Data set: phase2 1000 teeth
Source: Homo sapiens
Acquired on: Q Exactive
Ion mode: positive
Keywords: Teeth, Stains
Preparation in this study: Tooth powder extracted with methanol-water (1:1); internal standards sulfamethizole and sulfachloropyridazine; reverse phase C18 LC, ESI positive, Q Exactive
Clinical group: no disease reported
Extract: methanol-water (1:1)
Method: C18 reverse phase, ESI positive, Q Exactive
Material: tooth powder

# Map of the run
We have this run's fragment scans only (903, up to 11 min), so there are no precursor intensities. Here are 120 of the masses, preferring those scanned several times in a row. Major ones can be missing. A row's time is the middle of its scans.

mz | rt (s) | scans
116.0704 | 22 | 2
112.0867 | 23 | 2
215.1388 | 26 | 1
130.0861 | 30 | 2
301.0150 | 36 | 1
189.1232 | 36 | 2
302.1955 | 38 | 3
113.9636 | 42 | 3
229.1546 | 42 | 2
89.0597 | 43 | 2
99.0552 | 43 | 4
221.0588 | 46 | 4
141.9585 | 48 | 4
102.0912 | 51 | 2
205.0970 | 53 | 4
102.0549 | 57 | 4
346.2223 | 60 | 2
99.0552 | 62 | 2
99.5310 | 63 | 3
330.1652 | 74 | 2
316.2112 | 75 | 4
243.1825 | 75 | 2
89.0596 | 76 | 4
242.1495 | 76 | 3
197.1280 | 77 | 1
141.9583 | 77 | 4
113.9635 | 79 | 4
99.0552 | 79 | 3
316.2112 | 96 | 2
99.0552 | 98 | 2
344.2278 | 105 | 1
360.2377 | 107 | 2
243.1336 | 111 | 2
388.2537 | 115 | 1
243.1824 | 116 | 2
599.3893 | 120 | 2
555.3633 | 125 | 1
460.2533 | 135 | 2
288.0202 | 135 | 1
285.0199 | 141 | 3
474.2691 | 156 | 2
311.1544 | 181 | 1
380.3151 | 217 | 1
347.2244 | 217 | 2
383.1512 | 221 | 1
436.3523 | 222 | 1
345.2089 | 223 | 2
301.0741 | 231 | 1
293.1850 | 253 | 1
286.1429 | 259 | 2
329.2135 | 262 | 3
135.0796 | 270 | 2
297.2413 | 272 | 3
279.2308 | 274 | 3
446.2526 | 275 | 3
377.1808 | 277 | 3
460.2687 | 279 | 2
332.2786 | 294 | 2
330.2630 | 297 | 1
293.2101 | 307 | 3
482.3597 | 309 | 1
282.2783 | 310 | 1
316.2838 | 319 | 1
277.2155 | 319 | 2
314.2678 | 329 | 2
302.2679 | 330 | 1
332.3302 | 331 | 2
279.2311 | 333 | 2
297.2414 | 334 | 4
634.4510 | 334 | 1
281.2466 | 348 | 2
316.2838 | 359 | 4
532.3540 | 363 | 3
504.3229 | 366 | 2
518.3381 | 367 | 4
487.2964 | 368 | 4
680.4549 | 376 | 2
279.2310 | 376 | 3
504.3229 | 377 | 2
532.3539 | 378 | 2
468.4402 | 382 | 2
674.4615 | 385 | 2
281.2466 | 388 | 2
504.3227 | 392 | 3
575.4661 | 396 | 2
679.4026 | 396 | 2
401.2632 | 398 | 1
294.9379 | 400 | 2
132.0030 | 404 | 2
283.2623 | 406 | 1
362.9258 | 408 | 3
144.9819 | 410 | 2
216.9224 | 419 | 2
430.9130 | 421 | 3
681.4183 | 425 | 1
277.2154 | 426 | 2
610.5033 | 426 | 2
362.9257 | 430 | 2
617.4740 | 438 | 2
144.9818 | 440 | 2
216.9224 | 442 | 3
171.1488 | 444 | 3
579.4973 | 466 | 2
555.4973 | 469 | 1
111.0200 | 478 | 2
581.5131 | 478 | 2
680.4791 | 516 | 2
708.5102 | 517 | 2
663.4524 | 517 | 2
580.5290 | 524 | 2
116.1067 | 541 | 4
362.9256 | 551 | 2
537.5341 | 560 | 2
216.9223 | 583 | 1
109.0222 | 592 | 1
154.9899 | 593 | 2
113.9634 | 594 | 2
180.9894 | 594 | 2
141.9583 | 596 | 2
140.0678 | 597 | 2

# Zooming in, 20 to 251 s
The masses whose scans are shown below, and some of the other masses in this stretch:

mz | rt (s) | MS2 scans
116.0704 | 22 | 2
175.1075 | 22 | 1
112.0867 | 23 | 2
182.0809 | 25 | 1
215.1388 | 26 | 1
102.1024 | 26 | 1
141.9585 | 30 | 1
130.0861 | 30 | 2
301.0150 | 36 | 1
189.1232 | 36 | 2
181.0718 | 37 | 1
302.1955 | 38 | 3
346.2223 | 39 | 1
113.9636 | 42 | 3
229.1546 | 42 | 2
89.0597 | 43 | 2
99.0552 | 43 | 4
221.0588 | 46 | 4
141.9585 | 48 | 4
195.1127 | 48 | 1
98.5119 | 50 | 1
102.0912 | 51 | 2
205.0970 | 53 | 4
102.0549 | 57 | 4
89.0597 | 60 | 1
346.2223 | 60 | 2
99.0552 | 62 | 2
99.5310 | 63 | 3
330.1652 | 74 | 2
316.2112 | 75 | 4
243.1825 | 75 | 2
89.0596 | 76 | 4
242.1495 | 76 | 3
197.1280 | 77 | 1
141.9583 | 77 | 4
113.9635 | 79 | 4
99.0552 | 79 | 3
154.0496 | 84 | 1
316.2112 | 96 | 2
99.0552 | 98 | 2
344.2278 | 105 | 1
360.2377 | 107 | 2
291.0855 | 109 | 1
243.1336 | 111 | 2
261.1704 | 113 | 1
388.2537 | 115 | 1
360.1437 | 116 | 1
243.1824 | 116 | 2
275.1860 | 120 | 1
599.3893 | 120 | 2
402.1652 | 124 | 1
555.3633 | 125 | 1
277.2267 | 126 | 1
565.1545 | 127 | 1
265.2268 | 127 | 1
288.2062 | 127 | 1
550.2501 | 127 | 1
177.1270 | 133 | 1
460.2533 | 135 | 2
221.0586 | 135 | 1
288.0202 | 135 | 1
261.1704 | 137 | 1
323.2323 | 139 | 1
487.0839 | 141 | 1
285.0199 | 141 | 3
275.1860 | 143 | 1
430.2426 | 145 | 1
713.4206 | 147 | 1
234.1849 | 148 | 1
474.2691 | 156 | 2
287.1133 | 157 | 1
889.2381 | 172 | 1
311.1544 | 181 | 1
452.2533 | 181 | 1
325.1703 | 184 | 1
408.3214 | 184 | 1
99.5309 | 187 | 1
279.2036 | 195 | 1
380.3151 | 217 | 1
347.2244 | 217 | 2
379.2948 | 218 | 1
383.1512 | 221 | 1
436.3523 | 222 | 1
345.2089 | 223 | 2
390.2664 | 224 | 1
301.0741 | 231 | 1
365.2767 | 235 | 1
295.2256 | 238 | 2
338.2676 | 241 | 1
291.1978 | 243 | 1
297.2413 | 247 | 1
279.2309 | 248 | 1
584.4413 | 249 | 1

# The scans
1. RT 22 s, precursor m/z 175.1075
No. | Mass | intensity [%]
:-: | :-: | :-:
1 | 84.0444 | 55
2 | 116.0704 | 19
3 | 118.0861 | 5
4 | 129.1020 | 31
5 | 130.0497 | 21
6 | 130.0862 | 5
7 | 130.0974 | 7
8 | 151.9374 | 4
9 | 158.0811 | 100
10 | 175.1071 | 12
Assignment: Likely formula C7H14N2O3 ([M+H]+, ion C7H15N2O3+). Class: Carboxylic acids and derivatives.
Ranked candidates for C7H14N2O3 [M+H]+:
  Theanine, CCNC(=O)CCC(N)C(=O)O, p=0.19
  something else, p=0.81
Peak formulas, by exact mass:
  m/z 84.0444 C4H6NO+ (loss of C3H9NO2)
  m/z 116.0704 C5H10NO2+ (loss of C2H5NO)
  m/z 118.0861 C5H12NO2+ (loss of C2H3NO)
  m/z 129.1020 C6H13N2O+ (loss of CH2O2)
  m/z 130.0497 C5H8NO3+ (loss of C2H7N)
  m/z 130.0862 C6H12NO2+ (loss of CH3NO)
  m/z 158.0811 C7H12NO3+ (loss of NH3)
  m/z 175.1071 precursor

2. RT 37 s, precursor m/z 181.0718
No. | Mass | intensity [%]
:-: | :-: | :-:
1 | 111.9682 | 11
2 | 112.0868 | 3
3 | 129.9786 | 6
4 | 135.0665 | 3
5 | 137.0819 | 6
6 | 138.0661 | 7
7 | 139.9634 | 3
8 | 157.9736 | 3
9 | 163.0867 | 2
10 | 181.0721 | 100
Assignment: Ion formula C7H9N4O2+; adduct and structure open.

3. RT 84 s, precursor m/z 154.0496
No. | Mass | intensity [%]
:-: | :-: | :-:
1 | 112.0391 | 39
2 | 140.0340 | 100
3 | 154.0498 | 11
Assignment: Likely formula C7H7NO3 ([M+H]+, ion C7H8NO3+). Class: Pyridines and derivatives.
Ranked candidates for C7H7NO3 [M+H]+:
  methyl 3-hydroxypyridine-2-carboxylate, COC(=O)c1ncccc1O, p=0.18
  something else, p=0.82
Peak formulas, by exact mass:
  m/z 112.0391 C5H6NO2+ (loss of C2H2O)
  m/z 140.0340 C6H6NO3+ (loss of CH2)
  m/z 154.0498 precursor

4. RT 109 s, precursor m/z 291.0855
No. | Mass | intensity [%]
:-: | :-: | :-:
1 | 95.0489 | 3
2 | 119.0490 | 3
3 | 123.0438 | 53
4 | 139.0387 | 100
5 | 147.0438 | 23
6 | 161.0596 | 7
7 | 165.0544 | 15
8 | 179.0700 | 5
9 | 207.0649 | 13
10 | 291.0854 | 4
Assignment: Level 2: epicatechin | C15H14O6 | [M+H]+ | Oc1cc(O)c2c(c1)OC(c1ccc(O)c(O)c1)C(O)C2 Alternative with the same formula: 3`,4,4`,5,7-Pentahydroxyflavan (Oc1cc(O)c2c(c1)OC(c1ccc(O)c(O)c1)CC2O). Compound class: Phenylpropanoids and polyketides > Flavonoids.
Peak formulas, by exact mass:
  m/z 95.0489 C6H7O+
  m/z 119.0490 C8H7O+
  m/z 123.0438 C7H7O2+
  m/z 139.0387 C7H7O3+
  m/z 147.0438 C9H7O2+
  m/z 161.0596 C10H9O2+
  m/z 165.0544 C9H9O3+
  m/z 179.0700 C10H11O3+
  m/z 207.0649 C11H11O4+ (loss of C4H4O2)
  m/z 291.0854 precursor

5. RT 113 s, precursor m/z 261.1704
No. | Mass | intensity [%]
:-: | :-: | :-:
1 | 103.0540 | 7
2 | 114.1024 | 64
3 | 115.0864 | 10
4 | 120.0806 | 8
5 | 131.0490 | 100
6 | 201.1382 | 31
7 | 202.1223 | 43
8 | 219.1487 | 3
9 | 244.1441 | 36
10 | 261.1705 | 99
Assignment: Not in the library, but it fragments like Coumaroyl agmatine (NC(N)=NCCCCNC(=O)C=Cc1ccc(O)cc1) offset by -15.9949 = -O. Formula C14H20N4O, [M+H]+. The formula is firmer than the structure.
Peak formulas, by exact mass:
  m/z 103.0540 C8H7+
  m/z 114.1024 C5H12N3+
  m/z 115.0864 C5H11N2O+
  m/z 131.0490 C9H7O+
  m/z 201.1382 C13H17N2+ (loss of CH4N2O)
  m/z 202.1223 C13H16NO+ (loss of CH5N3)
  m/z 219.1487 C13H19N2O+ (loss of CH2N2)
  m/z 244.1441 C14H18N3O+ (loss of NH3)
  m/z 261.1705 precursor

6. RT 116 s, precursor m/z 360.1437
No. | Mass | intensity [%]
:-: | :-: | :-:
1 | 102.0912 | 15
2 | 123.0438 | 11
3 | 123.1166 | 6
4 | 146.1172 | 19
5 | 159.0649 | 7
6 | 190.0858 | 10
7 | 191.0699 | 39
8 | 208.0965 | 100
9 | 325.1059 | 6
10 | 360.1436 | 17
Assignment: Ion formula C19H22NO6+; adduct and structure open. Class: Flavonoids.
Peak formulas, by exact mass:
  m/z 102.0912 C5H12NO+
  m/z 123.0438 C7H7O2+
  m/z 123.1166 C9H15+
  m/z 146.1172 C7H16NO2+
  m/z 159.0649 C7H11O4+
  m/z 190.0858 C11H12NO2+
  m/z 191.0699 C11H11O3+
  m/z 208.0965 C11H14NO3+
  m/z 325.1059 C19H17O5+ (loss of H2O + NH3)
  m/z 360.1436 precursor

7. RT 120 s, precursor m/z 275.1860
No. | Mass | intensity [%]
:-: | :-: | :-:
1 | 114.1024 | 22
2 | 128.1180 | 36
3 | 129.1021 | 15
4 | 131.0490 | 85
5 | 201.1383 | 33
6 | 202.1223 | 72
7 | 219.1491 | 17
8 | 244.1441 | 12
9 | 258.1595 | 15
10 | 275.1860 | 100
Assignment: Likely formula C15H22N4O ([M+H]+, ion C15H23N4O+). Class: Cinnamic acids and derivatives.
Ranked candidates for C15H22N4O [M+H]+:
  CNC(=N)NCCCCNC(=O)C=Cc1ccccc1 (in silico), p=0.19
  something else, p=0.81
Peak formulas, by exact mass:
  m/z 114.1024 C5H12N3+
  m/z 128.1180 C6H14N3+
  m/z 129.1021 C6H13N2O+
  m/z 131.0490 C9H7O+
  m/z 201.1383 C13H17N2+ (loss of C2H6N2O)
  m/z 202.1223 C13H16NO+ (loss of C2H7N3)
  m/z 219.1491 C13H19N2O+ (loss of C2H4N2)
  m/z 244.1441 C14H18N3O+ (loss of CH5N)
  m/z 258.1595 C15H20N3O+ (loss of NH3)
  m/z 275.1860 precursor

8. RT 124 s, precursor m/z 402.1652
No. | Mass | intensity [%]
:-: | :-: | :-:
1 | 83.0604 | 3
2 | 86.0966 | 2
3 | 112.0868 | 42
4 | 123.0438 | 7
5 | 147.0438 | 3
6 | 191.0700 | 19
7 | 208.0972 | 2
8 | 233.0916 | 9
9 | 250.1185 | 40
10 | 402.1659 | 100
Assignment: Likely formula C20H23N3O6 ([M+H]+, ion C20H24N3O6+).
Peak formulas, by exact mass:
  m/z 83.0604 C4H7N2+
  m/z 86.0966 C5H12N+
  m/z 112.0868 C5H10N3+
  m/z 123.0438 C7H7O2+
  m/z 147.0438 C9H7O2+
  m/z 191.0700 C11H11O3+
  m/z 208.0972 C11H14NO3+
  m/z 233.0916 C12H13N2O3+
  m/z 250.1185 C12H16N3O3+
  m/z 402.1659 precursor

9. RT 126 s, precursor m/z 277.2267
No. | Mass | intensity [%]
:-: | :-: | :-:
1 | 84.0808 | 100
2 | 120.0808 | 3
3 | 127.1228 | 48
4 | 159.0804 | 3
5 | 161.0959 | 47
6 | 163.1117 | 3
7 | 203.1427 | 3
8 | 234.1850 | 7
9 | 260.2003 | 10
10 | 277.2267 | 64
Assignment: Ion formula C17H29N2O+; adduct and structure open.
Peak formulas, by exact mass:
  m/z 84.0808 C5H10N+
  m/z 127.1228 C7H15N2+
  m/z 161.0959 C11H13O+
  m/z 234.1850 C15H24NO+ (loss of C2H5N)
  m/z 260.2003 C17H26NO+ (loss of NH3)
  m/z 277.2267 precursor

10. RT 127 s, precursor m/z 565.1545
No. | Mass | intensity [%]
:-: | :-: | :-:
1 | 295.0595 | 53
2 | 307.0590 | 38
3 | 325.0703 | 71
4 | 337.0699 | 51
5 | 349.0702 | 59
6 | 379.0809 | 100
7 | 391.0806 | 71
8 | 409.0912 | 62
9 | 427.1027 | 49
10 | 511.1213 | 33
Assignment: Ion formula C26H29O14+; adduct and structure open. Class: Flavonoids.
Peak formulas, by exact mass:
  m/z 295.0595 C17H11O5+
  m/z 307.0590 C18H11O5+
  m/z 325.0703 C18H13O6+
  m/z 337.0699 C19H13O6+
  m/z 427.1027 C22H19O9+
  m/z 511.1213 C26H23O11+ (loss of 3 H2O)

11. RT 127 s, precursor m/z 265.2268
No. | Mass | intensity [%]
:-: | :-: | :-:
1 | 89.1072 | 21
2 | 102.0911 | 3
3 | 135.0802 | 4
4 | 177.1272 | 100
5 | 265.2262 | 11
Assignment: Tentative composition C16H29N2O+. A better scan would help confirm this.
Peak formulas, by exact mass:
  m/z 89.1072 C4H13N2+
  m/z 177.1272 C12H17O+ (loss of C4H12N2)
  m/z 265.2262 precursor

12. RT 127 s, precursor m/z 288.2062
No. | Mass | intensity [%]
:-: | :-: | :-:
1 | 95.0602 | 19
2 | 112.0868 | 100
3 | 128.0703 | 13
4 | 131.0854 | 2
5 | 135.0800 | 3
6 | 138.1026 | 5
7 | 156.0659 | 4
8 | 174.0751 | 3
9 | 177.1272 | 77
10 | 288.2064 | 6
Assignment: Likely formula C17H25N3O ([M+H]+, ion C17H26N3O+).
Peak formulas, by exact mass:
  m/z 95.0602 C5H7N2+
  m/z 112.0868 C5H10N3+
  m/z 138.1026 C7H12N3+
  m/z 177.1272 C12H17O+
  m/z 288.2064 precursor

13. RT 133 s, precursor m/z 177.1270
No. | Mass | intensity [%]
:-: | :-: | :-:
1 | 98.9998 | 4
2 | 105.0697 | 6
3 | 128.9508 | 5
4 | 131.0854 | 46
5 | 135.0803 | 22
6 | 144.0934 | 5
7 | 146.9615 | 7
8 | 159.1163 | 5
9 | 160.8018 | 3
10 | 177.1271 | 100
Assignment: Ion formula C12H17O+; adduct and structure open.
Peak formulas, by exact mass:
  m/z 105.0697 C8H9+ (loss of C4H8O)
  m/z 131.0854 C10H11+ (loss of C2H6O)
  m/z 135.0803 C9H11O+ (loss of C3H6)
  m/z 144.0934 C11H12+•
  m/z 159.1163 C12H15+ (loss of H2O)
  m/z 177.1271 precursor

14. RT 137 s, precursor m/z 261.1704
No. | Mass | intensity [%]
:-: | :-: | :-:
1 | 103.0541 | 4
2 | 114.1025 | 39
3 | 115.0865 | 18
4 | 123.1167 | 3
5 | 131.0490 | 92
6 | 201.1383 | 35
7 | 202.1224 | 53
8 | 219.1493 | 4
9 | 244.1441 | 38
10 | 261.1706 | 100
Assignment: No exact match. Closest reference: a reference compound, C=CC(=O)NCCCCN=C(N)N ([M+H]+ 185.1397), shifted by +76.0313 (+C6H4). So [M+H]+ of C14H20N4O. Treat the relationship as a lead only.
Peak formulas, by exact mass:
  m/z 114.1025 C5H12N3+
  m/z 115.0865 C5H11N2O+
  m/z 131.0490 C9H7O+
  m/z 201.1383 C13H17N2+ (loss of CH4N2O)
  m/z 202.1224 C13H16NO+ (loss of CH5N3)
  m/z 219.1493 C13H19N2O+ (loss of CH2N2)
  m/z 244.1441 C14H18N3O+ (loss of NH3)
  m/z 261.1706 precursor

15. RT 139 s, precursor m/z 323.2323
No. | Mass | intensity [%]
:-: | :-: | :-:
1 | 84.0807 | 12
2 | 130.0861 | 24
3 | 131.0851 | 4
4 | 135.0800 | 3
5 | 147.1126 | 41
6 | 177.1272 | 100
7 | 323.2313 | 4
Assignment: Tentative composition C18H31N2O3+. Class: Carboxylic acids and derivatives.
Peak formulas, by exact mass:
  m/z 84.0807 C5H10N+
  m/z 130.0861 C6H12NO2+
  m/z 131.0851 C10H11+
  m/z 147.1126 C6H15N2O2+
  m/z 177.1272 C12H17O+
  m/z 323.2313 precursor

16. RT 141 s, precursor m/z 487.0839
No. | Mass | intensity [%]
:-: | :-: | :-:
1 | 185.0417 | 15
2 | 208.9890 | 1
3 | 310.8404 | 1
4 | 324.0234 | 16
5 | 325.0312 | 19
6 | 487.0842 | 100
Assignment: Tentatively Hyperoside, O=c1c(OC2OC(CO)C(O)C(O)C2O)c(-c2ccc(O)c(O)c2)oc2cc(O)cc(O)c12 or a related isomer (C21H20O12, [M+Na]+). Class: Flavonoids.
Peak formulas, by exact mass:
  m/z 185.0417 C6H10NaO5+
  m/z 324.0234 C15H9NaO7+•
  m/z 325.0312 C15H10NaO7+
  m/z 487.0842 precursor

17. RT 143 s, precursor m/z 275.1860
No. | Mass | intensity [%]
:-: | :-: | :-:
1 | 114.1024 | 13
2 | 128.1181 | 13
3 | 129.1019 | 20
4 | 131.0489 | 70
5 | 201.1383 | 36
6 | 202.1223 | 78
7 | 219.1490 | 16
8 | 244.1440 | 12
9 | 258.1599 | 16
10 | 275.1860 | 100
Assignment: Likely formula C15H22N4O ([M+H]+, ion C15H23N4O+). Class: Cinnamic acids and derivatives.
Ranked candidates for C15H22N4O [M+H]+:
  CNC(=N)NCCCCNC(=O)C=Cc1ccccc1 (in silico), p=0.19
  something else, p=0.81
Peak formulas, by exact mass:
  m/z 114.1024 C5H12N3+
  m/z 128.1181 C6H14N3+
  m/z 129.1019 C6H13N2O+
  m/z 131.0489 C9H7O+
  m/z 201.1383 C13H17N2+ (loss of C2H6N2O)
  m/z 202.1223 C13H16NO+ (loss of C2H7N3)
  m/z 219.1490 C13H19N2O+ (loss of C2H4N2)
  m/z 244.1440 C14H18N3O+ (loss of CH5N)
  m/z 258.1599 C15H20N3O+ (loss of NH3)
  m/z 275.1860 precursor

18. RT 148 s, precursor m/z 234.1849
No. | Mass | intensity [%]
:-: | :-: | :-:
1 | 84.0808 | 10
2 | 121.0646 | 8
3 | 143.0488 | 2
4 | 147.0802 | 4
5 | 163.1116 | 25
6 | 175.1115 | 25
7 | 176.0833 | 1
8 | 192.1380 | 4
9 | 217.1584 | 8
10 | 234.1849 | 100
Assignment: Likely formula C15H23NO ([M+H]+, ion C15H24NO+).
Peak formulas, by exact mass:
  m/z 84.0808 C5H10N+
  m/z 121.0646 C8H9O+
  m/z 147.0802 C10H11O+ (loss of C5H13N)
  m/z 163.1116 C11H15O+ (loss of C4H9N)
  m/z 175.1115 C12H15O+ (loss of C3H9N)
  m/z 192.1380 C12H18NO+ (loss of C3H6)
  m/z 217.1584 C15H21O+ (loss of NH3)
  m/z 234.1849 precursor

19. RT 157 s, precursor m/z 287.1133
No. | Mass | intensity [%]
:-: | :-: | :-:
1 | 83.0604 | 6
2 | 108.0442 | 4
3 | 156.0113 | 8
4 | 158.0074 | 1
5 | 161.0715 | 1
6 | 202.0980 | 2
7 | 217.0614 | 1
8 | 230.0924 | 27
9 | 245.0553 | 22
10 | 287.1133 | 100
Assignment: Likely formula C14H14N4O3 ([M+H]+, ion C14H15N4O3+).
Ranked candidates for C14H14N4O3 [M+H]+:
  1,3,7-trimethyl-8-phenoxypurine-2,6-dione, Cn1c(=O)c2c(nc(Oc3ccccc3)n2C)n(C)c1=O, p=0.14
  Cn1c(=O)c2c(nc(-c3ccccc3O)n2C)n(C)c1=O (in silico), p=0.04
  Cn1c(=O)c2c(nc(-c3cccc(O)c3)n2C)n(C)c1=O (in silico), p=0.03
  something else, p=0.79
Peak formulas, by exact mass:
  m/z 83.0604 C4H7N2+
  m/z 108.0442 C6H6NO+
  m/z 202.0980 C11H12N3O+ (loss of C3H3NO2)
  m/z 217.0614 C11H9N2O3+ (loss of C3H6N2)
  m/z 230.0924 C12H12N3O2+ (loss of C2H3NO)
  m/z 287.1133 precursor

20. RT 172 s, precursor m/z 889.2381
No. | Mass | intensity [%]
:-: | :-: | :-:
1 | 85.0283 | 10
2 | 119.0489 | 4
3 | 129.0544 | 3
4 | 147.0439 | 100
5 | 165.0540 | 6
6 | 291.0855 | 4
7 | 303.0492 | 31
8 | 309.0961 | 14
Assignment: [M+H]+ of C41H44O22. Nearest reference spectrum camelliquercetiside C, CC1OC(OCC2OC(Oc3c(-c4ccc(O)c(O)c4)oc4cc(O)cc(O)c4c3=O)C(OC(=O)C=Cc3ccc(O)cc3)C(OC3OCC(O)C(O)C3O)C2O)C(O)C(O)C1O; the fit is partial, so an isomer is as likely. Class: Phenylpropanoids and polyketides > Flavonoids.
Peak formulas, by exact mass:
  m/z 129.0544 C6H9O3+
  m/z 147.0439 C9H7O2+
  m/z 165.0540 C9H9O3+
  m/z 291.0855 C15H15O6+
  m/z 303.0492 C15H11O7+
  m/z 309.0961 C15H17O7+

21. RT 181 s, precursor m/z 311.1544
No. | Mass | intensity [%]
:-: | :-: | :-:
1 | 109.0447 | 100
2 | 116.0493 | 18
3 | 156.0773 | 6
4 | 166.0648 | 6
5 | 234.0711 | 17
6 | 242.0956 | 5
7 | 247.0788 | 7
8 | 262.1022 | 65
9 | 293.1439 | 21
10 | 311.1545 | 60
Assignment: Formula C19H19FN2O, ion [M+H]+. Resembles N-desmethyl-citalopram (CNCCCC1(c2ccc(F)cc2)OCc2cc(C#N)ccc21) but not peak for peak; possibly an isomer.
Peak formulas, by exact mass:
  m/z 109.0447 C7H6F+
  m/z 166.0648 C12H8N+
  m/z 234.0711 C16H9FN+
  m/z 262.1022 C18H13FN+
  m/z 293.1439 C19H18FN2+ (loss of H2O)
  m/z 311.1545 precursor

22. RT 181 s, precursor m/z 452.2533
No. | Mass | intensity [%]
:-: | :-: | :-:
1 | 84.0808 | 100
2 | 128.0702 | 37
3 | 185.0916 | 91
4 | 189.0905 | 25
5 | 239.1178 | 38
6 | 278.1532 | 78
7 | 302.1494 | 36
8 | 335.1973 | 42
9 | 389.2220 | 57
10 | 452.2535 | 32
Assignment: Tentative composition C26H34N3O4+.
Peak formulas, by exact mass:
  m/z 84.0808 C5H10N+
  m/z 128.0702 C6H10NO2+
  m/z 185.0916 C8H13N2O3+
  m/z 189.0905 C12H13O2+
  m/z 239.1178 C15H15N2O+
  m/z 278.1532 C19H20NO+
  m/z 302.1494 C16H20N3O3+
  m/z 335.1973 C18H27N2O4+
  m/z 389.2220 C25H29N2O2+ (loss of CH5NO2)
  m/z 452.2535 precursor

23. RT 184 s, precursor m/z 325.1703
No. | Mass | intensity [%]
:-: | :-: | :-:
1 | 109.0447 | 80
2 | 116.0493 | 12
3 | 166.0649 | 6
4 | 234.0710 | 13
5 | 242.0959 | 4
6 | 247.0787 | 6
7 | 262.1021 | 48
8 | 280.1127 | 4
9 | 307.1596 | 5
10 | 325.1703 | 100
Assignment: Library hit: Citalopram; C20H21FN2O; [M+H]+; CN(C)CCCC1(c2ccc(F)cc2)OCc2cc(C#N)ccc21. (Benzenoids > Benzene and substituted derivatives).
Peak formulas, by exact mass:
  m/z 109.0447 C7H6F+ fluorobenzyl
  m/z 116.0493 C8H6N+
  m/z 166.0649 C12H8N+
  m/z 262.1021 C18H13FN+
  m/z 280.1127 C18H15FNO+ (loss of C2H7N)
  m/z 307.1596 C20H20FN2+ (loss of H2O)
  m/z 325.1703 precursor

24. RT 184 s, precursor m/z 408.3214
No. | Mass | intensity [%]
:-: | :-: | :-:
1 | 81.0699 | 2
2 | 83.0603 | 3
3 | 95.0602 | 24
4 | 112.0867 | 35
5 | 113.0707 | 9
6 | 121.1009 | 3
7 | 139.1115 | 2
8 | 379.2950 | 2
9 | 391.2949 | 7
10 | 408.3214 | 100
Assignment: Likely formula C23H41N3O3 ([M+H]+, ion C23H42N3O3+). Class: Fatty Acyls.
Ranked candidates for C23H41N3O3 [M+H]+:
  O=C(O)CCCCCCCCCCCCCCCCC(=O)NCCc1cnc[nH]1 (in silico), p=0.11
  CCCCCCCCCCCCCCCCC(=O)NC(Cc1ncc[nH]1)C(=O)O, p=0.09
  2-(heptadecanoylamino)-3-(1H-imidazol-5-yl)propanoic acid, CCCCCCCCCCCCCCCCC(=O)NC(Cc1cnc[nH]1)C(=O)O (in silico), p=0.03
  something else, p=0.77
Peak formulas, by exact mass:
  m/z 81.0699 C6H9+
  m/z 83.0603 C4H7N2+
  m/z 95.0602 C5H7N2+
  m/z 112.0867 C5H10N3+
  m/z 113.0707 C5H9N2O+
  m/z 121.1009 C9H13+
  m/z 139.1115 C9H15O+
  m/z 379.2950 C22H39N2O3+ (loss of CH3N)
  m/z 391.2949 C23H39N2O3+ (loss of NH3)
  m/z 408.3214 precursor

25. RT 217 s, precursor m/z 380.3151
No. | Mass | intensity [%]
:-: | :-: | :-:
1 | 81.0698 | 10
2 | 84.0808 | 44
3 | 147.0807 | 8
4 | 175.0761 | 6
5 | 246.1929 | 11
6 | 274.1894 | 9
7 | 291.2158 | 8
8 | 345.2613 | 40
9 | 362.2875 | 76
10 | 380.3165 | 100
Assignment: Tentative composition C23H42NO3+.

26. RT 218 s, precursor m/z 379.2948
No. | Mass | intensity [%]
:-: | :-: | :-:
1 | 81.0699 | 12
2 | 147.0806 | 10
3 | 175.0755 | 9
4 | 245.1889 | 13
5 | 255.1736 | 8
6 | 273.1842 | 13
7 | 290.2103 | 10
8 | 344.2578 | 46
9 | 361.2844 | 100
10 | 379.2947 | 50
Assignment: Likely formula C22H38N2O3 ([M+H]+, ion C22H39N2O3+).
Peak formulas, by exact mass:
  m/z 81.0699 C6H9+
  m/z 147.0806 C10H11O+
  m/z 175.0755 C11H11O2+
  m/z 245.1889 C17H25O+
  m/z 290.2103 C18H28NO2+ (loss of C4H11NO)
  m/z 344.2578 C22H34NO2+ (loss of H2O + NH3)
  m/z 361.2844 C22H37N2O2+ (loss of H2O)
  m/z 379.2947 precursor

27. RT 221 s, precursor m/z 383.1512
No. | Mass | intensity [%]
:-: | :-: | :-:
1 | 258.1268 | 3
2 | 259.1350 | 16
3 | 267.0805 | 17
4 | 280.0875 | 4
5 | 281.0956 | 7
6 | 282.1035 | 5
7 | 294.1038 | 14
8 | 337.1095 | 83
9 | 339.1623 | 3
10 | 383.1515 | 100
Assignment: Likely formula C22H23ClN2O2 ([M+H]+, ion C22H24ClN2O2+). Class: Benzazepines.
Peak formulas, by exact mass:
  m/z 259.1350 C19H17N+•
  m/z 267.0805 C17H14ClN+•
  m/z 280.0875 C18H15ClN+
  m/z 282.1035 C18H17ClN+
  m/z 294.1038 C19H17ClN+ (loss of C3H7NO2)
  m/z 337.1095 C20H18ClN2O+ (loss of C2H6O)
  m/z 339.1623 C21H24ClN2+ (loss of CO2)
  m/z 383.1515 precursor

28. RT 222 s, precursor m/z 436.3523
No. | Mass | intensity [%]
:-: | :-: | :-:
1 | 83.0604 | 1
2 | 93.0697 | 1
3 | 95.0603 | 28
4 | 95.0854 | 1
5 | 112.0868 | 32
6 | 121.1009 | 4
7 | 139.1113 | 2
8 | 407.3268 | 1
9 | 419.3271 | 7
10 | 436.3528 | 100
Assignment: Likely formula C25H45N3O3 ([M+H]+, ion C25H46N3O3+). Class: Fatty Acyls.
Ranked candidates for C25H45N3O3 [M+H]+:
  His-C19:0, CCCCCCCCCCCCCCCCCCC(=O)NC(Cc1ncc[nH]1)C(=O)O, p=0.06
  O=C(O)CCCCCCCCCCCCCCCCCCC(=O)NCCc1c[nH]cn1 (in silico), p=0.05
  something else, p=0.89
Peak formulas, by exact mass:
  m/z 83.0604 C4H7N2+
  m/z 95.0603 C5H7N2+
  m/z 112.0868 C5H10N3+
  m/z 121.1009 C9H13+
  m/z 139.1113 C9H15O+
  m/z 407.3268 C24H43N2O3+ (loss of CH3N)
  m/z 419.3271 C25H43N2O3+ (loss of NH3)
  m/z 436.3528 precursor

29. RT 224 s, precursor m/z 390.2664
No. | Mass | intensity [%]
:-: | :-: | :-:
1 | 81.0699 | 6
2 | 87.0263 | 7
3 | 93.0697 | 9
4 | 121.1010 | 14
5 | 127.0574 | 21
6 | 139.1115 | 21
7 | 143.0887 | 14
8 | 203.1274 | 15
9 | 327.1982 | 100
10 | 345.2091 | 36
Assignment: Ion formula C20H40NO4S+; adduct and structure open.
Peak formulas, by exact mass:
  m/z 81.0699 C6H9+
  m/z 87.0263 C4H7S+
  m/z 93.0697 C7H9+
  m/z 121.1010 C9H13+
  m/z 127.0574 C7H11S+
  m/z 139.1115 C9H15O+
  m/z 143.0887 C8H15S+
  m/z 203.1274 C10H19O4+
  m/z 327.1982 C18H31O3S+
  m/z 345.2091 C18H33O4S+ (loss of C2H7N)

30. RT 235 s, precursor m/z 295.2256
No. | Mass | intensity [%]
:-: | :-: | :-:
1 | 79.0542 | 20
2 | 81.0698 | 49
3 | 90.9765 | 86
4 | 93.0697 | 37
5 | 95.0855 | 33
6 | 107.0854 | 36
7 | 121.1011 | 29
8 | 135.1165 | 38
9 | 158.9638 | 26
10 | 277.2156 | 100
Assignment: Ion formula C18H31O3+; adduct and structure open.
Peak formulas, by exact mass:
  m/z 79.0542 C6H7+
  m/z 81.0698 C6H9+
  m/z 93.0697 C7H9+
  m/z 95.0855 C7H11+
  m/z 107.0854 C8H11+
  m/z 121.1011 C9H13+
  m/z 135.1165 C10H15+
  m/z 277.2156 C18H29O2+ (loss of H2O)

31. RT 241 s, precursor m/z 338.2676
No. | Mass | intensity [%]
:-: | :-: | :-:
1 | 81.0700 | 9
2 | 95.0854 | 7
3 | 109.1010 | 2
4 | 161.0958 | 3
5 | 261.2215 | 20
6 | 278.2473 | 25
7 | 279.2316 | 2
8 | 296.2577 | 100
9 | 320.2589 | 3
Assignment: Ion formula C20H36NO3+; adduct and structure open.
Ranked candidates for C20H35NO3 [M+H]+:
  2-acetamidooctadeca-9,12-dienoic acid, CCCCCC=CCC=CCCCCCCC(NC(C)=O)C(=O)O, p=0.25
  [(2S,3R,11E)-2-acetamidohexadeca-11,15-dien-3-yl] acetate, C=CCCC=CCCCCCCCC(OC(C)=O)C(C)NC(C)=O, p=0.12
  CC(=O)NCCCCCC=CCC=CCCCCCCCC(=O)O (in silico), p=0.03
  something else, p=0.60
Peak formulas, by exact mass:
  m/z 81.0700 C6H9+
  m/z 95.0854 C7H11+
  m/z 261.2215 C18H29O+ (loss of C2H7NO2)
  m/z 278.2473 C18H32NO+ (loss of C2H4O2)
  m/z 296.2577 C18H34NO2+ (loss of C2H2O)

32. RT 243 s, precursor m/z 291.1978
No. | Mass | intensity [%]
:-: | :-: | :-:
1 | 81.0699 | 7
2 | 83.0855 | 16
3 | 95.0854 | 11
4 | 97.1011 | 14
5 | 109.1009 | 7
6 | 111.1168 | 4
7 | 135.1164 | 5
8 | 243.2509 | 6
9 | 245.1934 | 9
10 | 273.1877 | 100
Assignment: Losses from the precursor: H2O to 273.1877. Ranked ion formulas (unconfirmed): C15H31O3S+, score 0.79. The first would be C15H30O3S as [M+H]+. Under C15H31O3S+: assigned ions: 273.1877 C15H29O2S+, 245.1934 C14H29OS+, 135.1164 C10H15+, 111.1168 C8H15+, 109.1009 C8H13+, 97.1011 C7H13+, 95.0854 C7H11+, 83.0855 C6H11+, 81.0699 C6H9+.

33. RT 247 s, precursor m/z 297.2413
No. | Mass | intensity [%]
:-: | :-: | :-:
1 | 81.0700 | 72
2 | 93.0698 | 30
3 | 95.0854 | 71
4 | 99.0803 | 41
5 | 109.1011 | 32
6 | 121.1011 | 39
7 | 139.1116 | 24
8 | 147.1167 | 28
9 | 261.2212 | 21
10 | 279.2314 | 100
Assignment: Ion formula C18H33O3+; adduct and structure open.
Peak formulas, by exact mass:
  m/z 81.0700 C6H9+
  m/z 93.0698 C7H9+
  m/z 95.0854 C7H11+
  m/z 99.0803 C6H11O+
  m/z 109.1011 C8H13+
  m/z 121.1011 C9H13+
  m/z 139.1116 C9H15O+
  m/z 147.1167 C11H15+
  m/z 261.2212 C18H29O+ (loss of 2 H2O)
  m/z 279.2314 C18H31O2+ (loss of H2O)

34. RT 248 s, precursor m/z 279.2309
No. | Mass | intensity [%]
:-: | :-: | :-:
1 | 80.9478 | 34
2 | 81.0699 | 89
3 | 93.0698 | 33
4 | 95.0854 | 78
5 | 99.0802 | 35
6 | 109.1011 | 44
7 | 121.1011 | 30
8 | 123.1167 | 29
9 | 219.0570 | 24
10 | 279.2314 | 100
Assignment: Ion formula C18H31O2+; adduct and structure open. Class: Fatty Acyls.
Peak formulas, by exact mass:
  m/z 81.0699 C6H9+
  m/z 93.0698 C7H9+
  m/z 95.0854 C7H11+
  m/z 99.0802 C6H11O+
  m/z 109.1011 C8H13+
  m/z 121.1011 C9H13+
  m/z 123.1167 C9H15+
  m/z 279.2314 precursor

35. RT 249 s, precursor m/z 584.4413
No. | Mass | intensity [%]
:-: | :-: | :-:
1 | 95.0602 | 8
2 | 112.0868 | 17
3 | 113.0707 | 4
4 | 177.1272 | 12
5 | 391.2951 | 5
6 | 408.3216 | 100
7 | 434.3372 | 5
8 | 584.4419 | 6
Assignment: Tentative composition C35H58N3O4+.
Peak formulas, by exact mass:
  m/z 95.0602 C5H7N2+
  m/z 112.0868 C5H10N3+
  m/z 113.0707 C5H9N2O+
  m/z 177.1272 C12H17O+
  m/z 391.2951 C23H39N2O3+
  m/z 408.3216 C23H42N3O3+
  m/z 434.3372 C25H44N3O3+
  m/z 584.4419 precursor

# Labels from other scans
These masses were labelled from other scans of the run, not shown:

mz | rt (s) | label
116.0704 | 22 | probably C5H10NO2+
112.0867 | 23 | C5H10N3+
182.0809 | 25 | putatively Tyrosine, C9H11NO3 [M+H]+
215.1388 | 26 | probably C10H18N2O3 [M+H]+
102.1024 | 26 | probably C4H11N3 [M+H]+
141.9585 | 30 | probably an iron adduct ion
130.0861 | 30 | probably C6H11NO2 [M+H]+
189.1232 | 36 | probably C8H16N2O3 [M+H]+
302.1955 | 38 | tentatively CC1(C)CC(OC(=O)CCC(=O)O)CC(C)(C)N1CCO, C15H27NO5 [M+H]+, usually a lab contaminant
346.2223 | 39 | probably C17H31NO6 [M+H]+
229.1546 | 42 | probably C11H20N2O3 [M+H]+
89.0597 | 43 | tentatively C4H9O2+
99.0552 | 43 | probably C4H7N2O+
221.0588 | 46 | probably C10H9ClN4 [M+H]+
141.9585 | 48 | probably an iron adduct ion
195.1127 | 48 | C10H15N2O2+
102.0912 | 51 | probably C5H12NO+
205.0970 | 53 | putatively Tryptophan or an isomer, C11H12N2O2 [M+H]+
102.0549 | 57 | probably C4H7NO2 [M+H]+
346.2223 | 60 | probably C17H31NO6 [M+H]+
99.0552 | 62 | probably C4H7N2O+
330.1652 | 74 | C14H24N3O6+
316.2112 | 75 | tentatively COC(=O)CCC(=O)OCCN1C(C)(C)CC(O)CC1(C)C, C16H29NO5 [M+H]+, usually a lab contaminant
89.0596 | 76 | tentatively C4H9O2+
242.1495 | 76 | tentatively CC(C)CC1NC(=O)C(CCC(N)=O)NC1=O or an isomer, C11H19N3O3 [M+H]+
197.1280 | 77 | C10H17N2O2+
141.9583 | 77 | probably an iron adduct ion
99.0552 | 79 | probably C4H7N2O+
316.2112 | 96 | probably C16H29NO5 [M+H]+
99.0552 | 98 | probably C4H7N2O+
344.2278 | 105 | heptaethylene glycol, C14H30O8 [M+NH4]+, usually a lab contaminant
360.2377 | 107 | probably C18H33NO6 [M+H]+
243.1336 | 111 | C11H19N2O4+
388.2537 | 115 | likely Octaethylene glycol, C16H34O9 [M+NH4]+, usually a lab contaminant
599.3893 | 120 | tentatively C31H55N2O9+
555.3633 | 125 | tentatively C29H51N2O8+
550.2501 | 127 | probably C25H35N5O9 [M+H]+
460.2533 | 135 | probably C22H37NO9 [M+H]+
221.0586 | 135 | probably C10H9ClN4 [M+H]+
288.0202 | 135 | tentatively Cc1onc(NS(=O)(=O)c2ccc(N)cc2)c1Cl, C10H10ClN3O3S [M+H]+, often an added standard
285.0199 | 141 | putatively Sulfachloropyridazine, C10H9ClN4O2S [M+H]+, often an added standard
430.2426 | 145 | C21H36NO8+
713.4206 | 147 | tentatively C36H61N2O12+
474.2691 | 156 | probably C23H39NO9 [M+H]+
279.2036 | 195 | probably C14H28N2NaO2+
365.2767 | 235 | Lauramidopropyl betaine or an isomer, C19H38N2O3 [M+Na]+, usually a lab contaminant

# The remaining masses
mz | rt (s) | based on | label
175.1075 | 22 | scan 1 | probably C7H14N2O3 [M+H]+
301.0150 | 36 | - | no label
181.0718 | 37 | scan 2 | probably C7H9N4O2+
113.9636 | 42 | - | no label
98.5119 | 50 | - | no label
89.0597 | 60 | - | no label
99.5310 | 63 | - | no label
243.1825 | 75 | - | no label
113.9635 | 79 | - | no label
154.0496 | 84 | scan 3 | probably C7H7NO3 [M+H]+
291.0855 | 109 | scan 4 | putatively epicatechin or an isomer, C15H14O6 [M+H]+
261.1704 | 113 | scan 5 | probably C14H20N4O [M+H]+
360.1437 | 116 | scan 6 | C19H22NO6+
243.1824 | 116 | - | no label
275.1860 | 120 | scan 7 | probably C15H22N4O [M+H]+
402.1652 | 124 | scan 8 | probably C20H23N3O6 [M+H]+
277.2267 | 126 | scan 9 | C17H29N2O+
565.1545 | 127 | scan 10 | C26H29O14+
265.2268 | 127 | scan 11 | tentatively C16H29N2O+
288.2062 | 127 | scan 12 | probably C17H25N3O [M+H]+
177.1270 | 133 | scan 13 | C12H17O+
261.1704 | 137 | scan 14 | probably C14H20N4O [M+H]+
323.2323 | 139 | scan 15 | tentatively C18H31N2O3+
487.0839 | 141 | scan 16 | tentatively Hyperoside or an isomer, C21H20O12 [M+Na]+
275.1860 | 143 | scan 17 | probably C15H22N4O [M+H]+
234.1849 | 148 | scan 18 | probably C15H23NO [M+H]+
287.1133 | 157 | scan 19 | probably C14H14N4O3 [M+H]+
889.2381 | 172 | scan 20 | tentatively camelliquercetiside C or an isomer, C41H44O22 [M+H]+
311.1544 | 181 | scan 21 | tentatively N-desmethyl-citalopram or an isomer, C19H19FN2O [M+H]+
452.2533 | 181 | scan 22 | tentatively C26H34N3O4+
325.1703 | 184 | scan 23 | putatively Citalopram, C20H21FN2O [M+H]+
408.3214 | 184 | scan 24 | probably C23H41N3O3 [M+H]+
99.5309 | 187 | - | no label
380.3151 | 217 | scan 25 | tentatively C23H42NO3+
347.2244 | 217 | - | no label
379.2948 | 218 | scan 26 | probably C22H38N2O3 [M+H]+
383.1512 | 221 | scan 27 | probably C22H23ClN2O2 [M+H]+
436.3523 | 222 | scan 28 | probably C25H45N3O3 [M+H]+
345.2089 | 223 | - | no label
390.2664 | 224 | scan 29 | C20H40NO4S+
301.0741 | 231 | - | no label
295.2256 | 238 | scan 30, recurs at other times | C18H31O3+ (perhaps background, or a peak's tail)
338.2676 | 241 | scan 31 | C20H36NO3+
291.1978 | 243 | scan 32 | no label
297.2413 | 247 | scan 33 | C18H33O3+
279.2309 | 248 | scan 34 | C18H31O2+
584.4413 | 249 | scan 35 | tentatively C35H58N3O4+